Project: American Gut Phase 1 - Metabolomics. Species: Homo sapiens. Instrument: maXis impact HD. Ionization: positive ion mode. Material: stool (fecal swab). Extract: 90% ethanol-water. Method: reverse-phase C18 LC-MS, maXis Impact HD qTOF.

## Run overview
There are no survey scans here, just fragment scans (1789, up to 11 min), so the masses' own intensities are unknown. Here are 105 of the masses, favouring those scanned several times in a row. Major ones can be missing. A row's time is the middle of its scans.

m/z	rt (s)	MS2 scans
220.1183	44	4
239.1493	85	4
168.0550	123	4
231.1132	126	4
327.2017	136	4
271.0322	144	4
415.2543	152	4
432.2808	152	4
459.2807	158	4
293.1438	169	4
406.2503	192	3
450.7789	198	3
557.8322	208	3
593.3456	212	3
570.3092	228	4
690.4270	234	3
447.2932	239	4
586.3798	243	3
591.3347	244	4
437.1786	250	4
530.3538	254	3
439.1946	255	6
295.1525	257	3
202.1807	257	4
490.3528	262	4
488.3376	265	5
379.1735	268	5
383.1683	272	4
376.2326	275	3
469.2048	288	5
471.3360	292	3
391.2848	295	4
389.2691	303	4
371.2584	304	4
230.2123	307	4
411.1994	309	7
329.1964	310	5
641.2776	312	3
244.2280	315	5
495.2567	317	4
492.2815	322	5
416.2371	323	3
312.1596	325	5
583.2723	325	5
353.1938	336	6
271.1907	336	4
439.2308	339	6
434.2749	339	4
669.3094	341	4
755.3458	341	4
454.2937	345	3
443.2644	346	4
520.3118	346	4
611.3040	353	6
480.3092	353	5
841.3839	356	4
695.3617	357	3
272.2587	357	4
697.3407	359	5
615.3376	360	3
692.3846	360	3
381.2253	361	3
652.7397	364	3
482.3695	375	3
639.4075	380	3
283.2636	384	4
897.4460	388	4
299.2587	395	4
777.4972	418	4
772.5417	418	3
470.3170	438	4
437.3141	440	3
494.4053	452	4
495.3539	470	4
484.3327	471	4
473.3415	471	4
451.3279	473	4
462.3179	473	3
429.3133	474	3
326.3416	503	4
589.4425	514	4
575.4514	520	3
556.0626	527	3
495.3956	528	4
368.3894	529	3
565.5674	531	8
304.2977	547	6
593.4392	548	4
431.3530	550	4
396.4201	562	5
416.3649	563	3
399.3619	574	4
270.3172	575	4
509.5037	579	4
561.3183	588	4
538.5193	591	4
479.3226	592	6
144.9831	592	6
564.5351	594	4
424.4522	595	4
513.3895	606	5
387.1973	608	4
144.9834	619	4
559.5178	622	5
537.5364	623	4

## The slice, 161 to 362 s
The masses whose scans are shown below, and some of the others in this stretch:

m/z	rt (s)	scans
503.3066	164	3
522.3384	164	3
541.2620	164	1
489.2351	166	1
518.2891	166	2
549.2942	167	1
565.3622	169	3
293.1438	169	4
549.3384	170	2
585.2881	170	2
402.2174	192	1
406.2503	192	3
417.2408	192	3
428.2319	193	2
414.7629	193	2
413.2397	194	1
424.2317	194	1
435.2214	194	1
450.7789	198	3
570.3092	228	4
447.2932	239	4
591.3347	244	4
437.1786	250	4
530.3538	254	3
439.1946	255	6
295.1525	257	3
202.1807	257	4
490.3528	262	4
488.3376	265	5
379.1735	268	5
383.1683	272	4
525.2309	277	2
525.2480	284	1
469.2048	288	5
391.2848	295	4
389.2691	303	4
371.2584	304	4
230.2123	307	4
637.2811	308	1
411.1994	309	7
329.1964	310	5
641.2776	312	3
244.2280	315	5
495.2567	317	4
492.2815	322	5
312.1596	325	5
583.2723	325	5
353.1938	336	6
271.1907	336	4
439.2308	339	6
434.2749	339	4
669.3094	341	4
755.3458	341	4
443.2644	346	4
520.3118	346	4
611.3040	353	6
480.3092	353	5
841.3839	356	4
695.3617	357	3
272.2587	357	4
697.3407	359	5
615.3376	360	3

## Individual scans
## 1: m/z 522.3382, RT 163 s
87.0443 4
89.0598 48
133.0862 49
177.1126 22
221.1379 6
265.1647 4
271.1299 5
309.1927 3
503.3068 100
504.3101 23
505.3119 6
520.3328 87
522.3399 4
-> By mass alone: 89.0598 C4H9O2+. Commonly read as 89.0598 (polyethylene glycol unit), though other structures fit. No formula scored well. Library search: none.

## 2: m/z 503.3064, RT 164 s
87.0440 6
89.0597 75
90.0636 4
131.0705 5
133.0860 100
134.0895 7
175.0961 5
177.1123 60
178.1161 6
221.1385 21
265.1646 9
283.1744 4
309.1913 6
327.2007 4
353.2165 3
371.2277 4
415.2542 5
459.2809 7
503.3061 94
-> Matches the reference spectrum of undecaethylene glycol. Formula C22H46O12, ion [M+H]+, structure OCCOCCOCCOCCOCCOCCOCCOCCOCCOCCOCCO. Class: Organooxygen compounds.
Peak assignments: 503.3061: precursor; 459.2809: C20H43O11+ (C2H4O lost); 327.2007: C14H31O8+ (C8H16O4 lost); 283.1744: C12H27O7+; 265.1646: C12H25O6+; 221.1385: C10H21O5+; 177.1123: C8H17O4+; 175.0961: C8H15O4+; 131.0705: C6H11O3+; 89.0597: C4H9O2+; 87.0440: C4H7O2+

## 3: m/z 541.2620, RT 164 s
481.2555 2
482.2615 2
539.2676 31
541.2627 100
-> Comes out with scan 2, and together they fit one molecule, C22H46O12, as [M+H]+ there and [M+K]+ here. The ion is then C22H46KO12+.

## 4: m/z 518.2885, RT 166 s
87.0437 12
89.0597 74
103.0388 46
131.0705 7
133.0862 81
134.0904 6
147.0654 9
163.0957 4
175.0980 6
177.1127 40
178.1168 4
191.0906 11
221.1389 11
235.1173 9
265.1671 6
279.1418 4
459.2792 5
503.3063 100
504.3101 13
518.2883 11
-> By mass alone: 147.0654 C6H11O4+, 131.0705 C6H11O3+, 103.0388 C4H7O3+, 89.0597 C4H9O2+, 87.0437 C4H7O2+. Commonly read as 89.0597 (polyethylene glycol unit), though other structures fit. No formula scored well. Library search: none.

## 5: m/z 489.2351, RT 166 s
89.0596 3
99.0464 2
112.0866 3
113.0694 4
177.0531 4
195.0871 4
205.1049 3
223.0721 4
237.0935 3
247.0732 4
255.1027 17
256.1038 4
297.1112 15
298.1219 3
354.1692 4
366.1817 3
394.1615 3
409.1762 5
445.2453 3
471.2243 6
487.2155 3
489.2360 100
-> Best ion formula, uncertain: C24H33N4O7+. (p = 0.60).
Peak assignments: 489.2360: precursor; 471.2243: C24H31N4O6+ (H2O lost); 445.2453: C23H33N4O5+ (CO2 lost); 409.1762: C23H25N2O5+; 394.1615: C18H24N3O7+ (C6H9N lost); 366.1817: C21H24N3O3+ (C3H9NO4 lost); 298.1219: C21H16NO+; 255.1027: C16H15O3+; 247.0732: C15H9N3O+•; 223.0721: C10H11N2O4+; 177.0531: C8H7N3O2+•; 112.0866: C5H10N3+
Candidates for C24H29N3O7 [M+NH4]+, with the chance of each: Cc1oc2c(C)c3oc(=O)c(CCC(=O)NC(CCCNC(N)=O)C(=O)O)c(C)c3cc2c1C: 10%; something else: 90%

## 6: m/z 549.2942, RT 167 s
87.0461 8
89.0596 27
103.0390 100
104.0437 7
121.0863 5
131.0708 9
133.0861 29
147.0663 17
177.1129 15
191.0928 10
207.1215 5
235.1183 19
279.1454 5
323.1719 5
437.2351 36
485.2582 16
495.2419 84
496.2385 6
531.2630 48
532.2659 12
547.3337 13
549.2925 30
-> By mass alone: 147.0663 C7H7N4+, 131.0708 C6H11O3+, 103.0390 C4H7O3+, 89.0596 C4H9O2+. Commonly read as 89.0596 (polyethylene glycol unit), though other structures fit. Candidate ion formulas, none certain: C22H39F2N8O6+ 0.48. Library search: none.

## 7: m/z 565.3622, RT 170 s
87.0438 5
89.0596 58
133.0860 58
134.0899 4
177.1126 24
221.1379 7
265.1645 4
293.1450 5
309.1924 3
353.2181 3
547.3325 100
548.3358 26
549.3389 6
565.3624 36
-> By mass alone: 89.0596 C4H9O2+. Commonly read as 89.0596 (polyethylene glycol unit), though other structures fit. No formula scored well. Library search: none.

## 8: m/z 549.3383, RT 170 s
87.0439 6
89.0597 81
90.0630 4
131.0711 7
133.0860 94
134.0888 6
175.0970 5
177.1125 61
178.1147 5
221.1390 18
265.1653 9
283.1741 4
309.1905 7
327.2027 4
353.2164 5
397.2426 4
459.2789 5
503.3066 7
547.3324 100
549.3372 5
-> By mass alone: 89.0597 C4H9O2+, 87.0439 C4H7O2+. Commonly read as 89.0597 (polyethylene glycol unit), though other structures fit. No formula scored well. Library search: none.

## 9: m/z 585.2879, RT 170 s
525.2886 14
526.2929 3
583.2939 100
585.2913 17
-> Best ion formula, uncertain: C24H50KO13+. A better scan would help confirm this. Much of the strong signal is not assigned to this ion.

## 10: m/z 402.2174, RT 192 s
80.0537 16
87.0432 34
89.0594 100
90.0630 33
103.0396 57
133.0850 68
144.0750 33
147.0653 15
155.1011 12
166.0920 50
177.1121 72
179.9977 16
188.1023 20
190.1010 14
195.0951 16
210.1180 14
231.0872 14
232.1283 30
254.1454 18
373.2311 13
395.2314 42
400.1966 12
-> Probably not a sample metabolite as such: magnesium adduct ion, MgC12H34N4O9+. (p = 0.68)

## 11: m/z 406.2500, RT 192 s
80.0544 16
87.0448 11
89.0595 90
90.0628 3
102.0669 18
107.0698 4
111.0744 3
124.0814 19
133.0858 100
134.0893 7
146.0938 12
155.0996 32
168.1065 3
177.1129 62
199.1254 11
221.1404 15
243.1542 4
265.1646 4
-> By mass alone: 89.0595 C4H9O2+. Commonly read as 89.0595 (polyethylene glycol unit), though other structures fit. No formula scored well. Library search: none.

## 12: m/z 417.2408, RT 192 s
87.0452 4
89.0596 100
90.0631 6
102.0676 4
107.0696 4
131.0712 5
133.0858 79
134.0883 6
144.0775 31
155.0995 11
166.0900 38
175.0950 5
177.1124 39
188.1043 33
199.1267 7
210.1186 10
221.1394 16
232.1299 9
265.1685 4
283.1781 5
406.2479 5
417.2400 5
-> By mass alone: 89.0596 C4H9O2+. Commonly read as 89.0596 (polyethylene glycol unit), though other structures fit. No formula scored well. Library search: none.

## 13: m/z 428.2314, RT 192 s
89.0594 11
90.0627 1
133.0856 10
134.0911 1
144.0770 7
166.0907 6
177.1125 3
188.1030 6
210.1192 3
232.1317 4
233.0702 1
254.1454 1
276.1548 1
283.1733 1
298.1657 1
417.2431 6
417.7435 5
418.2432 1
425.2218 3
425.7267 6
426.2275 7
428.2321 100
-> By mass alone: 144.0770 C5H10N3O2+, 89.0594 C4H9O2+. Commonly read as 89.0594 (polyethylene glycol unit), though other structures fit. No formula scored well. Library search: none.

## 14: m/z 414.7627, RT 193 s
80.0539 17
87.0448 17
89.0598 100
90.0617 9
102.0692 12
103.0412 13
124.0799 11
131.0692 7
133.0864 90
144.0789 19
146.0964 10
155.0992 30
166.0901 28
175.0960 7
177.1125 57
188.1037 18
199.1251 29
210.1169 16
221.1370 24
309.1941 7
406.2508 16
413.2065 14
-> By mass alone: 146.0964 C10H12N+, 89.0598 C4H9O2+. Commonly read as 89.0598 (polyethylene glycol unit), though other structures fit. No formula scored well. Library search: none.

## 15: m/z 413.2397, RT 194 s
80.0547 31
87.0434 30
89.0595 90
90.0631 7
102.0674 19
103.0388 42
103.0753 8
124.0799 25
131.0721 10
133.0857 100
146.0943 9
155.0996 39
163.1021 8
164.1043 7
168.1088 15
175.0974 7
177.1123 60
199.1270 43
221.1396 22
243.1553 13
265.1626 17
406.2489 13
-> Probably not a sample metabolite as such: magnesium adduct ion, MgC15H39N3O6S+. (p = 0.61)

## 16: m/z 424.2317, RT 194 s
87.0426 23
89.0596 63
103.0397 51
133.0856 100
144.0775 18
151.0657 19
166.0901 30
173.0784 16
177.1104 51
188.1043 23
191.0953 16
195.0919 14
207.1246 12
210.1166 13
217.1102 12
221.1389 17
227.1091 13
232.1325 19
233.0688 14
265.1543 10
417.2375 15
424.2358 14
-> Probably not a sample metabolite as such: magnesium adduct ion, MgC16H37N4O5Cl+. (p = 0.66)

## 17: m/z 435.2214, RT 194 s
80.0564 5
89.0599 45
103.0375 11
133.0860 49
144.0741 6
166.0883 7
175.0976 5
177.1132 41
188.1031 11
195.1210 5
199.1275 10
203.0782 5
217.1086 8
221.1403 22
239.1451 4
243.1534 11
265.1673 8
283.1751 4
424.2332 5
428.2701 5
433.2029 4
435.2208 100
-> Best ion formula, uncertain: C18H36NaO10+. This ion alone may not settle the call. (p = 0.74).
Peak assignments: 435.2208: precursor; 283.1751: C12H27O7+ (C6H9NaO3 lost); 177.1132: C8H17O4+; 89.0599: C4H9O2+

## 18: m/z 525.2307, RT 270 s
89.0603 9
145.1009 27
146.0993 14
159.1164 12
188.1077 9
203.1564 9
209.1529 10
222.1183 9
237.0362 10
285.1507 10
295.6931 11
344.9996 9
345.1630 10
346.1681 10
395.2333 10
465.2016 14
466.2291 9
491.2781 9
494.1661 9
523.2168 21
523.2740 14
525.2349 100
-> By mass alone: 159.1164 C12H15+, 145.1009 C11H13+, 89.0603 C4H9O2+. Commonly read as 89.0603 (polyethylene glycol unit), though other structures fit. No formula scored well. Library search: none.

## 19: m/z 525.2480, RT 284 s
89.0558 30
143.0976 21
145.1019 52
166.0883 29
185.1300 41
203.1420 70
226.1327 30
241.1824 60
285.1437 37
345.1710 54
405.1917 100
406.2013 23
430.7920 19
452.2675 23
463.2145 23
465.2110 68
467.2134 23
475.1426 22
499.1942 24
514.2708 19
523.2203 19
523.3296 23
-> By mass alone: 145.1019 C11H13+. No formula scored well. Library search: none.

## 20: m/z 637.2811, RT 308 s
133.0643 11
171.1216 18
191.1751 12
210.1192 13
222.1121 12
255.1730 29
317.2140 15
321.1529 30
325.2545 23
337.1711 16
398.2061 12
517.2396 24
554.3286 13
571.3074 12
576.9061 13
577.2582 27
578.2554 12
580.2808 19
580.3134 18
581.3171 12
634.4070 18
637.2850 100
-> Best ion formula, uncertain: C30H46NaO13+. A better scan would help confirm this.

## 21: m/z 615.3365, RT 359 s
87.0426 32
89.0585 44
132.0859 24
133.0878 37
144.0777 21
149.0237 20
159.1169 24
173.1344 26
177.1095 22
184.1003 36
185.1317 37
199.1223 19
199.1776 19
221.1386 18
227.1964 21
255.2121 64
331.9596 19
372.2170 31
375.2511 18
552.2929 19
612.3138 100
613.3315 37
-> By mass alone: 159.1169 C12H15+. No formula scored well. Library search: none.

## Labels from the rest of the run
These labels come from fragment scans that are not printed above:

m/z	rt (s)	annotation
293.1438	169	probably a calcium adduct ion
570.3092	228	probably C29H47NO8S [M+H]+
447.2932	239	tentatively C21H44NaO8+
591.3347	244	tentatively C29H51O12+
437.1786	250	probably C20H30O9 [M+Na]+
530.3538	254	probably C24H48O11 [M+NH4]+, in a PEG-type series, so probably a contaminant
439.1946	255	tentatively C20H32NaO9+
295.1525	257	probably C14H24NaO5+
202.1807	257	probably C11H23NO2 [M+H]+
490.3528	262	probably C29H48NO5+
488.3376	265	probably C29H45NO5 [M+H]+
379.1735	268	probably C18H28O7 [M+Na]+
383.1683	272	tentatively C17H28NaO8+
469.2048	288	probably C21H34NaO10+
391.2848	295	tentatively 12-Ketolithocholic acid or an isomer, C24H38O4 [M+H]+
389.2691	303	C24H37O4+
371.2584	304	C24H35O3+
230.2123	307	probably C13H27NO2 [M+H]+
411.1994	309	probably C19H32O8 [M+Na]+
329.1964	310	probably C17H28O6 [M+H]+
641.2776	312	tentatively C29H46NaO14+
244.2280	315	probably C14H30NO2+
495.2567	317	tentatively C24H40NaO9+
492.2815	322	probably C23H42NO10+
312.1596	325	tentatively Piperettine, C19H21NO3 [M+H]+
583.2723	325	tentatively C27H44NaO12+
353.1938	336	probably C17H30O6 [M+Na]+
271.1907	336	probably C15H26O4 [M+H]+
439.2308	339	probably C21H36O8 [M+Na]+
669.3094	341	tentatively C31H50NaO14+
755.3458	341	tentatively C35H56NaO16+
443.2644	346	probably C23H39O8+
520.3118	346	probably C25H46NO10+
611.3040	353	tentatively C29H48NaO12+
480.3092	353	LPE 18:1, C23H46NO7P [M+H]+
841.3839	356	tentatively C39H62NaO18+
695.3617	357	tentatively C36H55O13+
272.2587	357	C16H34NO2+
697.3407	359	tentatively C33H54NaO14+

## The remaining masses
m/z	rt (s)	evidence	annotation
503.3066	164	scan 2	putatively undecaethylene glycol, C22H46O12 [M+H]+, usually a lab contaminant
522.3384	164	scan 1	no label
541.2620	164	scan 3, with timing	probably [M+K]+ of the molecule that gives 503.3066 (putatively undecaethylene glycol), usually a lab contaminant
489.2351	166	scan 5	tentatively C24H33N4O7+
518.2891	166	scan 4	no label
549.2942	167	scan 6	no label
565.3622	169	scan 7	no label
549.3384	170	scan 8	no label
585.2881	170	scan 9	tentatively C24H50KO13+ (the spectrum may be mixed), in a PEG-type series, so probably a contaminant
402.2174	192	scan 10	probably a magnesium adduct ion
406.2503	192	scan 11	no label
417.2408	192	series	probably an ethoxylated polymer, in a series 44.026 Da apart in neutral mass
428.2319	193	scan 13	no label
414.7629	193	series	probably an ethoxylated polymer, in a series 44.026 Da apart in neutral mass
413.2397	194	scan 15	probably a magnesium adduct ion, in a PEG-type series, so probably a contaminant
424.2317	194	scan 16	probably a magnesium adduct ion
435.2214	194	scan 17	tentatively C18H36NaO10+
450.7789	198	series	probably an ethoxylated polymer, in a series 44.026 Da apart in neutral mass
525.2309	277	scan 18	no label
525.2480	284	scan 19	no label
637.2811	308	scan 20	tentatively C30H46NaO13+
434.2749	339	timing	probably [M+NH4]+ of the molecule that gives 439.2308 (C21H36O8)
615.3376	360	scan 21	no label

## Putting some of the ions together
- At 164 s, 2 masses probably come from one molecule, putatively undecaethylene glycol (C22H46O12), usually a lab contaminant: 503.3066 [M+H]+ and 541.2620 [M+K]+.
- At 339 s, 2 masses probably come from one molecule, C21H36O8: 439.2308 [M+Na]+ and 434.2749 [M+NH4]+.